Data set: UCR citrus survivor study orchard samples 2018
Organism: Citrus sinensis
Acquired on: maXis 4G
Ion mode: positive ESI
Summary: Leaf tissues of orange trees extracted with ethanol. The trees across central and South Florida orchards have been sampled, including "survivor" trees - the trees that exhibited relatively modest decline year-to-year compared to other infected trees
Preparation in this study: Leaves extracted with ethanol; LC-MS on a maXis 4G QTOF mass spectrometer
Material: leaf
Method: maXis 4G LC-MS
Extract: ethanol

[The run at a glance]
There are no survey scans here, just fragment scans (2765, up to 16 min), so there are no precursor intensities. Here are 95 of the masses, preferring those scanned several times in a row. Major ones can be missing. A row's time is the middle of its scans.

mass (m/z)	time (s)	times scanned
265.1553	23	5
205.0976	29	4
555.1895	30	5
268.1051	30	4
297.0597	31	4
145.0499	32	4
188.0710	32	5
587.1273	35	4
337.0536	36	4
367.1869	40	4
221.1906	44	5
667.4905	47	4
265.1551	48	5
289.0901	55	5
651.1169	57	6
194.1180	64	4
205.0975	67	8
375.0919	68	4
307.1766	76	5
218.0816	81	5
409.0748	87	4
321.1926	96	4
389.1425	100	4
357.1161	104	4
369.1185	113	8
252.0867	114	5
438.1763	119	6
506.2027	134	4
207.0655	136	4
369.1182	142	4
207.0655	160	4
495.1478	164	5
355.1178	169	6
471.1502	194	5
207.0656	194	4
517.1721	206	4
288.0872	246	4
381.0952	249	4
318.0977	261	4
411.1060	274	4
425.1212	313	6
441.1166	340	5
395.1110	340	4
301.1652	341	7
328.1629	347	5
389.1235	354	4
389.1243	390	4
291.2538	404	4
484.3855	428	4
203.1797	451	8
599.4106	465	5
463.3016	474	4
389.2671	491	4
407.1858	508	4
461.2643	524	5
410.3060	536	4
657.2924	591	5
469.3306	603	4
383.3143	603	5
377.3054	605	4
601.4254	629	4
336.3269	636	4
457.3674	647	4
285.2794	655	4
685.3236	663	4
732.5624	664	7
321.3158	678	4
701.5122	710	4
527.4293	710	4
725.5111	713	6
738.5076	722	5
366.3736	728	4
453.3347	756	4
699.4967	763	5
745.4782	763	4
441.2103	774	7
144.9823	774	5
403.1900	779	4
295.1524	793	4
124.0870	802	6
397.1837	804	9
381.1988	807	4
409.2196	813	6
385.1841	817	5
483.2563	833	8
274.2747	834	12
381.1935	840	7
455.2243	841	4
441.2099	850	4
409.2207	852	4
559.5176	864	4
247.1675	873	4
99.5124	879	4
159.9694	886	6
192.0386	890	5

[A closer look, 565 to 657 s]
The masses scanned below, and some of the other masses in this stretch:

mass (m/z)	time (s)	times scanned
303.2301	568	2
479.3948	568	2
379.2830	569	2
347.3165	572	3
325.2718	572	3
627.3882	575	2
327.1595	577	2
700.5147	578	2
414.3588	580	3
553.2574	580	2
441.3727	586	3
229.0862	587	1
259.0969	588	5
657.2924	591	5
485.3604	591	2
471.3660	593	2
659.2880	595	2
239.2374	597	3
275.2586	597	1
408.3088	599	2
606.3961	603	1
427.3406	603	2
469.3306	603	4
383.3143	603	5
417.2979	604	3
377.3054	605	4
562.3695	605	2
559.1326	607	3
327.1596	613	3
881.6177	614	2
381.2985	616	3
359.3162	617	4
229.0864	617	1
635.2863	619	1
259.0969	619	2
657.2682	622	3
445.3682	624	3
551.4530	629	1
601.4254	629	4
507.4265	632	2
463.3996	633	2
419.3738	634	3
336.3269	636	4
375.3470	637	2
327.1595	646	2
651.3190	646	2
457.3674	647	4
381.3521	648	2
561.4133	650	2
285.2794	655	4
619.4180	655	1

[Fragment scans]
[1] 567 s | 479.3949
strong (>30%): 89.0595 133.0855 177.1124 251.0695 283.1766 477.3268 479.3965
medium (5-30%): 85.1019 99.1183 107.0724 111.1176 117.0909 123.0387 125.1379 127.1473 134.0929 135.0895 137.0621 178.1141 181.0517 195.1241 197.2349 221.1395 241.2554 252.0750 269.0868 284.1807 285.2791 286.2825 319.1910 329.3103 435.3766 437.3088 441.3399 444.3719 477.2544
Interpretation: Likely formula C26H54O7 ([M+H]+, ion C26H55O7+).
Annotated peaks:
- 85.1019 C6H13+
- 111.1176 C8H15+
- 117.0909 C6H13O2+
- 127.1473 C9H19+
- 285.2791 C18H37O2+
- 479.3965 precursor
Ranked candidates for C26H54O7 [M+H]+:
- 3,6,9,12,15,18-Hexaoxadotriacontan-1-ol, CCCCCCCCCCCCCCOCCOCCOCCOCCOCCOCCO (47%)
- not listed (53%)

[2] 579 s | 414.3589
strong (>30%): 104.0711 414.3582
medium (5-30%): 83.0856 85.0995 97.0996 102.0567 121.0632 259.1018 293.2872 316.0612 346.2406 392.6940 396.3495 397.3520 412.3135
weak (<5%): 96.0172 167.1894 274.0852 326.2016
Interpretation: Ion formula C24H48NO4+; adduct and structure open.
Annotated peaks:
- 83.0856 C6H11+
- 104.0711 C4H10NO2+
- 414.3582 precursor

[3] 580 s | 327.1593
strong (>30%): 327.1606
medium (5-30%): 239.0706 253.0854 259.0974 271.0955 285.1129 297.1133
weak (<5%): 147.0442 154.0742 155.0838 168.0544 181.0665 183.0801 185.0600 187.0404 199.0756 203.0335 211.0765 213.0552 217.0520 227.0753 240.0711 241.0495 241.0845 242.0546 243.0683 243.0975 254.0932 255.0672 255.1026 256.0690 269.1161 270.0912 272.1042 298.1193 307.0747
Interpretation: Likely formula C20H22O4 ([M+H]+, ion C20H23O4+).
Annotated peaks:
- 147.0442 C9H7O2+
- 183.0801 C13H11O+
- 185.0600 C12H9O2+
- 199.0756 C13H11O2+
- 203.0335 C11H7O4+
- 211.0765 C14H11O2+
- 213.0552 C13H9O3+
- 239.0706 C15H11O3+ loss of C5H12O
- 241.0495 C14H9O4+ loss of C6H14
- 253.0854 C16H13O3+ loss of C4H10O
- 254.0932 C16H14O3+•
- 255.1026 C16H15O3+ loss of C4H8O
- 259.0974 C15H15O4+ loss of C5H8
- 285.1129 C17H17O4+ loss of C3H6
- 297.1133 C18H17O4+ loss of C2H6
- 327.1606 precursor
Ranked candidates for C20H22O4 [M+H]+:
- Dentatin, C=CC(C)(C)c1c2c(c(OC)c3ccc(=O)oc13)C=CC(C)(C)O2 (29%)
- C=CC(C)(C)c1c(OC)c2c(c3ccc(=O)oc13)OC(C)(C)C=C2 (17%)
- not listed (54%)

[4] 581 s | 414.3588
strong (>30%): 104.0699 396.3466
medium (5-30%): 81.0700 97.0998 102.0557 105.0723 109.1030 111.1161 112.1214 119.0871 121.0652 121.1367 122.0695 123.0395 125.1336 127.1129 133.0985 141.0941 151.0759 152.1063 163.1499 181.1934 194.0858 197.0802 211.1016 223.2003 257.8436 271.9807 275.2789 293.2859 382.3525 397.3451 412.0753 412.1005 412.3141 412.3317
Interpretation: Ion formula C24H48NO4+; adduct and structure open.
Annotated peaks:
- 81.0700 C6H9+
- 102.0557 C4H8NO2+
- 104.0699 C4H10NO2+
- 111.1161 C8H15+
- 121.0652 C8H9O+
- 125.1336 C9H17+
- 151.0759 C9H11O2+
- 152.1063 C9H14NO+
- 396.3466 C24H46NO3+ loss of H2O

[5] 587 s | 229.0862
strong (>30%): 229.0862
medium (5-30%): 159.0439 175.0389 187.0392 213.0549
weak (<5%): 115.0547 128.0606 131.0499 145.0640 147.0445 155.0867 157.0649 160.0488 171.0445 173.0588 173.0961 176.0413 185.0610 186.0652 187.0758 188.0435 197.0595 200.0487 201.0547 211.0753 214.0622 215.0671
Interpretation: Ion formula C14H13O3+; adduct and structure open.
Annotated peaks:
- 115.0547 C9H7+
- 131.0499 C9H7O+ loss of C5H6O2
- 145.0640 C10H9O+ loss of C4H4O2
- 147.0445 C9H7O2+ loss of C5H6O
- 157.0649 C11H9O+ loss of C3H4O2
- 159.0439 C10H7O2+ loss of C4H6O
- 171.0445 C11H7O2+ loss of C3H6O
- 173.0961 C12H13O+ loss of C2O2
- 175.0389 C10H7O3+ loss of C4H6
- 187.0392 C11H7O3+ loss of C3H6
- 187.0758 C12H11O2+ loss of C2H2O
- 197.0595 C13H9O2+ loss of CH4O
- 201.0547 C12H9O3+ loss of C2H4
- 211.0753 C14H11O2+ loss of H2O
- 213.0549 C13H9O3+ loss of CH4
- 214.0622 C13H10O3+•
- 229.0862 precursor

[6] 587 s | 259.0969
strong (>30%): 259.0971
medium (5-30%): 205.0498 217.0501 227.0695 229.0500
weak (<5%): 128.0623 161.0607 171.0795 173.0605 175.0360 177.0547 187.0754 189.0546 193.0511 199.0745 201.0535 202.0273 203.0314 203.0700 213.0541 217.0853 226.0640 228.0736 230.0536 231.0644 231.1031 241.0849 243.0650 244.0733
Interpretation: Likely formula C15H14O4 ([M+H]+, ion C15H15O4+). Likely class: Coumarins and derivatives.
Annotated peaks:
- 161.0607 C10H9O2+ loss of C5H6O2
- 173.0605 C11H9O2+ loss of C4H6O2
- 177.0547 C10H9O3+ loss of C5H6O
- 187.0754 C12H11O2+ loss of C3H4O2
- 189.0546 C11H9O3+ loss of C4H6O
- 203.0700 C12H11O3+ loss of C3H4O
- 205.0498 C11H9O4+ loss of C4H6
- 213.0541 C13H9O3+ loss of C2H6O
- 217.0501 C12H9O4+ loss of C3H6
- 217.0853 C13H13O3+ loss of C2H2O
- 227.0695 C14H11O3+ loss of CH4O
- 229.0500 C13H9O4+ loss of C2H6
- 231.0644 C13H11O4+ loss of C2H4
- 243.0650 C14H11O4+ loss of CH4
- 244.0733 C14H12O4+•
- 259.0971 precursor
Ranked candidates for C15H14O4 [M+H]+:
- Xanthoxyletin, COc1c2c(cc3oc(=O)ccc13)OC(C)(C)C=C2 (24%)
- 5-Methoxyseselin, COc1cc2c(c3oc(=O)ccc13)C=CC(C)(C)O2 (7%)
- not listed (69%)

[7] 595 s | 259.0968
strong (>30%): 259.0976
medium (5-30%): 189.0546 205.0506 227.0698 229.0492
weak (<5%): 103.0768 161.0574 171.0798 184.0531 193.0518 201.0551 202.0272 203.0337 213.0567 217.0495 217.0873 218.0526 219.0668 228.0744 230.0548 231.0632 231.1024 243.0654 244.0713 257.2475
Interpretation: Likely formula C15H14O4 ([M+H]+, ion C15H15O4+).
Annotated peaks:
- 171.0798 C12H11O+ loss of C3H4O3
- 189.0546 C11H9O3+ loss of C4H6O
- 201.0551 C12H9O3+ loss of C3H6O
- 203.0337 C11H7O4+ loss of C4H8
- 205.0506 C11H9O4+ loss of C4H6
- 217.0495 C12H9O4+ loss of C3H6
- 227.0698 C14H11O3+ loss of CH4O
- 229.0492 C13H9O4+ loss of C2H6
- 231.1024 C14H15O3+ loss of CO
- 243.0654 C14H11O4+ loss of CH4
- 259.0976 precursor
Ranked candidates for C15H14O4 [M+H]+:
- Xanthoxyletin, COc1c2c(cc3oc(=O)ccc13)OC(C)(C)C=C2 (24%)
- 5-Methoxyseselin, COc1cc2c(c3oc(=O)ccc13)C=CC(C)(C)O2 (7%)
- not listed (69%)

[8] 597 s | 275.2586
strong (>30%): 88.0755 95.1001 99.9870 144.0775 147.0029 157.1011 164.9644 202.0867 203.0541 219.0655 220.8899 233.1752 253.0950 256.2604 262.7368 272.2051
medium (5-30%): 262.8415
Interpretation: Ion formula probably C16H35O3+. Another ion of the same compound would help confirm this.

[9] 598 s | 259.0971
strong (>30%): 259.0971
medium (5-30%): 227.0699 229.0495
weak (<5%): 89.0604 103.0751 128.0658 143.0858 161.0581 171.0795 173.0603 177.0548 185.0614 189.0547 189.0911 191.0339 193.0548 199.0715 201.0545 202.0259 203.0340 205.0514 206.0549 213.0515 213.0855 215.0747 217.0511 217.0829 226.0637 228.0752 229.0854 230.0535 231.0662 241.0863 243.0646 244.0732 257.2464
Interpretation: Likely formula C15H14O4 ([M+H]+, ion C15H15O4+).
Annotated peaks:
- 143.0858 C11H11+
- 173.0603 C11H9O2+ loss of C4H6O2
- 177.0548 C10H9O3+ loss of C5H6O
- 189.0547 C11H9O3+ loss of C4H6O
- 189.0911 C12H13O2+ loss of C3H2O2
- 191.0339 C10H7O4+ loss of C5H8
- 201.0545 C12H9O3+ loss of C3H6O
- 202.0259 C11H6O4+•
- 203.0340 C11H7O4+ loss of C4H8
- 227.0699 C14H11O3+ loss of CH4O
- 229.0495 C13H9O4+ loss of C2H6
- 229.0854 C14H13O3+ loss of CH2O
- 231.0662 C13H11O4+ loss of C2H4
- 241.0863 C15H13O3+ loss of H2O
- 243.0646 C14H11O4+ loss of CH4
- 244.0732 C14H12O4+•
- 259.0971 precursor
Ranked candidates for C15H14O4 [M+H]+:
- Xanthoxyletin, COc1c2c(cc3oc(=O)ccc13)OC(C)(C)C=C2 (24%)
- 5-Methoxyseselin, COc1cc2c(c3oc(=O)ccc13)C=CC(C)(C)O2 (7%)
- not listed (69%)

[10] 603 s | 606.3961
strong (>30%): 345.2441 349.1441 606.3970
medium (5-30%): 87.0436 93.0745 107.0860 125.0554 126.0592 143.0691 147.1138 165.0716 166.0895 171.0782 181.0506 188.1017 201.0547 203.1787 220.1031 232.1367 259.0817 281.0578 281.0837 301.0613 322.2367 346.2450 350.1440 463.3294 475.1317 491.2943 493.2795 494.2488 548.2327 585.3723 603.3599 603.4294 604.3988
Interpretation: Small ions: 107.0860 C8H11+, 87.0436 C4H7O2+.

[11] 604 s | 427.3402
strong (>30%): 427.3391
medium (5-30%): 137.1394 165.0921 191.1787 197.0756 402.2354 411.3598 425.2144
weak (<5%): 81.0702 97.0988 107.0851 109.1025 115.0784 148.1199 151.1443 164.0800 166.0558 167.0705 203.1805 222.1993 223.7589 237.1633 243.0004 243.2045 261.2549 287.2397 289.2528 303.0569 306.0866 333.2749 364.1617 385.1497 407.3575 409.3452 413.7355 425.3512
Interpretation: Small ions: 167.0705 C9H11O3+, 107.0851 C8H11+, 81.0702 C6H9+.

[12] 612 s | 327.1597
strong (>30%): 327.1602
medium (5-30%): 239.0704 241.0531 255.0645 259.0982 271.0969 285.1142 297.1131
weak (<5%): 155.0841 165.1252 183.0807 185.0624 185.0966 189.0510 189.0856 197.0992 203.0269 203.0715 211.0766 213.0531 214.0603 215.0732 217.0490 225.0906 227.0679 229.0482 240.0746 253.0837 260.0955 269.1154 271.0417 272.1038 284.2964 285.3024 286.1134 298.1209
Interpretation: Likely formula C20H22O4 ([M+H]+, ion C20H23O4+).
Annotated peaks:
- 183.0807 C13H11O+
- 185.0966 C13H13O+
- 217.0490 C12H9O4+
- 225.0906 C15H13O2+
- 239.0704 C15H11O3+ loss of C5H12O
- 255.0645 C15H11O4+ loss of C5H12
- 271.0969 C16H15O4+ loss of C4H8
- 272.1038 C16H16O4+•
- 297.1131 C18H17O4+ loss of C2H6
- 327.1602 precursor
Ranked candidates for C20H22O4 [M+H]+:
- Dentatin, C=CC(C)(C)c1c2c(c(OC)c3ccc(=O)oc13)C=CC(C)(C)O2 (29%)
- C=CC(C)(C)c1c(OC)c2c(c3ccc(=O)oc13)OC(C)(C)C=C2 (17%)
- not listed (54%)

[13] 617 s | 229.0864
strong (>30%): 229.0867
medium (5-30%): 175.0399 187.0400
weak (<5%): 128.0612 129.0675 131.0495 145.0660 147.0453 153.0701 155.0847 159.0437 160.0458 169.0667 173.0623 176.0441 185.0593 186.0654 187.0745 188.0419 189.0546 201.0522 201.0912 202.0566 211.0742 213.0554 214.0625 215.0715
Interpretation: Likely formula C14H12O3 ([M+H]+, ion C14H13O3+). Likely class: Coumarins and derivatives.
Annotated peaks:
- 131.0495 C9H7O+ loss of C5H6O2
- 153.0701 C12H9+ loss of C2H4O3
- 155.0847 C12H11+ loss of C2H2O3
- 159.0437 C10H7O2+ loss of C4H6O
- 175.0399 C10H7O3+ loss of C4H6
- 185.0593 C12H9O2+ loss of C2H4O
- 187.0400 C11H7O3+ loss of C3H6
- 189.0546 C11H9O3+ loss of C3H4
- 201.0912 C13H13O2+ loss of CO
- 213.0554 C13H9O3+ loss of CH4
- 214.0625 C13H10O3+•
- 229.0867 precursor
Ranked candidates for C14H12O3 [M+H]+:
- Seselin, CC1(C)C=Cc2c(ccc3ccc(=O)oc23)O1 (19%)
- Xanthyletin, CC1(C)C=Cc2cc3ccc(=O)oc3cc2O1 (11%)
- not listed (70%)

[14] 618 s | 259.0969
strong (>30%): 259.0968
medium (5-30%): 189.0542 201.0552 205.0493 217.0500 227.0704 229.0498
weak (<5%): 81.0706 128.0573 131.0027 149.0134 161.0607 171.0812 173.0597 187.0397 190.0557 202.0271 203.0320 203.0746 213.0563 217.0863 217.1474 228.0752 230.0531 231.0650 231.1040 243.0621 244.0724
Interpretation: Ion formula C15H15O4+; adduct and structure open.
Annotated peaks:
- 81.0706 C6H9+
- 161.0607 C10H9O2+ loss of C5H6O2
- 171.0812 C12H11O+ loss of C3H4O3
- 173.0597 C11H9O2+ loss of C4H6O2
- 187.0397 C11H7O3+ loss of C4H8O
- 189.0542 C11H9O3+ loss of C4H6O
- 201.0552 C12H9O3+ loss of C3H6O
- 205.0493 C11H9O4+ loss of C4H6
- 217.0500 C12H9O4+ loss of C3H6
- 217.0863 C13H13O3+ loss of C2H2O
- 227.0704 C14H11O3+ loss of CH4O
- 229.0498 C13H9O4+ loss of C2H6
- 231.0650 C13H11O4+ loss of C2H4
- 244.0724 C14H12O4+•
- 259.0968 precursor

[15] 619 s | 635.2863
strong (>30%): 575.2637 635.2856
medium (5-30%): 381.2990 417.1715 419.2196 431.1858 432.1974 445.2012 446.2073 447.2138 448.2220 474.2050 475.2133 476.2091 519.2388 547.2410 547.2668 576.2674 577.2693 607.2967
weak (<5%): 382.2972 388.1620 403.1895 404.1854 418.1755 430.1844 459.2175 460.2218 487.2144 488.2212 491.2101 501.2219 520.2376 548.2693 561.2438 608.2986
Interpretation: Likely formula C37H38N4O6 ([M+H]+, ion C37H39N4O6+).
Annotated peaks:
- 404.1854 C25H26NO4+
- 418.1755 C24H24N3O4+
- 419.2196 C22H31N2O6+
- 430.1844 C21H26N4O6+•
- 432.1974 C30H26NO2+
- 446.2073 C26H28N3O4+
- 448.2220 C26H30N3O4+
- 476.2091 C31H28N2O3+•
- 487.2144 C31H27N4O2+
- 491.2101 C32H29NO4+•
- 501.2219 C36H27N3+•
- 519.2388 C32H31N4O3+
- 520.2376 C36H30N3O+
- 575.2637 C35H35N4O4+ loss of C2H4O2
- 635.2856 precursor

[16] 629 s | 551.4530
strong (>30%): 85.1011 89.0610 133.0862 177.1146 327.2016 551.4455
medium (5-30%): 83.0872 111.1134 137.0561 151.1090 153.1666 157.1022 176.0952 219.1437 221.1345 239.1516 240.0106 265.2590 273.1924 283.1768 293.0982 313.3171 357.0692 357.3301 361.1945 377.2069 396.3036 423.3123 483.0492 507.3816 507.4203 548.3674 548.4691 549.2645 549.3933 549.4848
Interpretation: Small ions: 133.0862 C6H13O3+, 85.1011 C6H13+. Possible markers: 133.0862 (polyethylene glycol unit).

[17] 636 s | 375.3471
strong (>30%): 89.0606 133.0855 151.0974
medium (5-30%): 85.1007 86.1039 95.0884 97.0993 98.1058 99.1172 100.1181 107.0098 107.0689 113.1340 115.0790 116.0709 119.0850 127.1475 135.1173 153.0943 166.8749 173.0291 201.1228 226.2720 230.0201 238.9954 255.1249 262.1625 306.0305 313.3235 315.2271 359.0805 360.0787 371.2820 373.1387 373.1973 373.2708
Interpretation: Likely formula C22H46O4 ([M+H]+, ion C22H47O4+). Likely class: Organooxygen compounds.
Annotated peaks:
- 85.1007 C6H13+
- 99.1172 C7H15+
- 119.0850 C9H11+
- 127.1475 C9H19+
- 135.1173 C10H15+
- 151.0974 C6H15O4+
Ranked candidates for C22H46O4 [M+H]+:
- 2-[2-(2-hexadecoxyethoxy)ethoxy]ethanol, CCCCCCCCCCCCCCCCOCCOCCOCCO (38%)
- 2-[2-(2-hexadecan-6-yloxyethoxy)ethoxy]ethanol, CCCCCCCCCCC(CCCCC)OCCOCCOCCO (4%)
- 2-(3-hexadecoxy-2-methoxypropoxy)ethanol, CCCCCCCCCCCCCCCCOCC(COCCO)OC (3%)
- not listed (55%)

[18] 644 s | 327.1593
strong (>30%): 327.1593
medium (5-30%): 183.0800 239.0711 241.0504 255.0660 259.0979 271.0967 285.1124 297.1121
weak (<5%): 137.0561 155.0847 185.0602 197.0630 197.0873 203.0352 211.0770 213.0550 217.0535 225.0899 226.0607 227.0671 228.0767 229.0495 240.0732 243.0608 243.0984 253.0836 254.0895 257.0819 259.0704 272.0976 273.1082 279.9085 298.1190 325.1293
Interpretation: Likely formula C20H22O4 ([M+H]+, ion C20H23O4+).
Annotated peaks:
- 155.0847 C12H11+
- 183.0800 C13H11O+
- 185.0602 C12H9O2+
- 213.0550 C13H9O3+
- 229.0495 C13H9O4+ loss of C7H14
- 239.0711 C15H11O3+ loss of C5H12O
- 241.0504 C14H9O4+ loss of C6H14
- 255.0660 C15H11O4+ loss of C5H12
- 257.0819 C15H13O4+ loss of C5H10
- 271.0967 C16H15O4+ loss of C4H8
- 285.1124 C17H17O4+ loss of C3H6
- 297.1121 C18H17O4+ loss of C2H6
- 327.1593 precursor
Ranked candidates for C20H22O4 [M+H]+:
- Dentatin, C=CC(C)(C)c1c2c(c(OC)c3ccc(=O)oc13)C=CC(C)(C)O2 (29%)
- C=CC(C)(C)c1c(OC)c2c(c3ccc(=O)oc13)OC(C)(C)C=C2 (17%)
- not listed (54%)

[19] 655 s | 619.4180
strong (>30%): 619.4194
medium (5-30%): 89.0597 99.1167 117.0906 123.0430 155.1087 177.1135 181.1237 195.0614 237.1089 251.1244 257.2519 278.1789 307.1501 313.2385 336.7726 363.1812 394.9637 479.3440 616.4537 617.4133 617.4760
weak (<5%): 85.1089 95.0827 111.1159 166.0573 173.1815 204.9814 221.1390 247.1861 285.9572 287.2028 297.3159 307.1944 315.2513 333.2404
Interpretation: Small ions: 99.1167 C7H15+, 89.0597 C4H9O2+. Possible markers: 89.0597 (polyethylene glycol unit).

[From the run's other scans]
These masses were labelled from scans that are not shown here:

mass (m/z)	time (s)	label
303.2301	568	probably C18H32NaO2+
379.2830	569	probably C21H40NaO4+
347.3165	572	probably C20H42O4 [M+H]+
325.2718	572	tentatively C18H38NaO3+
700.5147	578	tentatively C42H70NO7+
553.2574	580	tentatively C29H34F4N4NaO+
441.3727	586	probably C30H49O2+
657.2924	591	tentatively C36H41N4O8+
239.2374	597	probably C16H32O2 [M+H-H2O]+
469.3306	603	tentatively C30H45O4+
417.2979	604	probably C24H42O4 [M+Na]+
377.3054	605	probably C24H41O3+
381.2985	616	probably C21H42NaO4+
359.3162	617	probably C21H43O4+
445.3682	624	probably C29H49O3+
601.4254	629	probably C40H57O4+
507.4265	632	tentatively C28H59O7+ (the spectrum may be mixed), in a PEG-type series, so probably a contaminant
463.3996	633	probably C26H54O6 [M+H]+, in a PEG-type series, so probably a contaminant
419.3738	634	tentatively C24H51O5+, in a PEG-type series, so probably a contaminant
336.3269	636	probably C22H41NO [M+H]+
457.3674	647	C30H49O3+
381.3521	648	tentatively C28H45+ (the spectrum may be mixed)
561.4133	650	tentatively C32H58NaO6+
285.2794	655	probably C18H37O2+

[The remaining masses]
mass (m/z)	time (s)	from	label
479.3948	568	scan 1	probably C26H54O7 [M+H]+
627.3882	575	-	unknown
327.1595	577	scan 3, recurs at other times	probably C20H22O4 [M+H]+ (perhaps background, or a peak's tail)
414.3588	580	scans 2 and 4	C24H48NO4+
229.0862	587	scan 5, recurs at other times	C14H13O3+ (perhaps background, or a peak's tail)
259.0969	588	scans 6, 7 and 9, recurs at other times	probably C15H14O4 [M+H]+ (perhaps background, or a peak's tail)
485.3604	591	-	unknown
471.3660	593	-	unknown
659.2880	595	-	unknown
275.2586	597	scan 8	tentatively C16H35O3+
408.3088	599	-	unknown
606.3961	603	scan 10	unknown
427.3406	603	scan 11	unknown
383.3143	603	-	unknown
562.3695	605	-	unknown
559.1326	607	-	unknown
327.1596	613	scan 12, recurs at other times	probably C20H22O4 [M+H]+ (perhaps background, or a peak's tail)
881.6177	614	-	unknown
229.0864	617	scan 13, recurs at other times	probably C14H12O3 [M+H]+ (perhaps background, or a peak's tail)
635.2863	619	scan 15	probably C37H38N4O6 [M+H]+
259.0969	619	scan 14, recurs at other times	C15H15O4+ (perhaps background, or a peak's tail)
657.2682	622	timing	probably [M+Na]+ of the molecule that gives 635.2863 (C37H38N4O6)
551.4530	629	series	probably an ethoxylated polymer, one of a series 44.026 Da apart in neutral mass
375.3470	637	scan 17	probably C22H46O4 [M+H]+, in a PEG-type series, so probably a contaminant
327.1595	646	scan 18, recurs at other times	probably C20H22O4 [M+H]+ (perhaps background, or a peak's tail)
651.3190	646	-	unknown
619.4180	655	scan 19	unknown

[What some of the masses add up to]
- At 619 s, 2 masses probably come from one molecule, C37H38N4O6: 635.2863 [M+H]+ and 657.2682 [M+Na]+.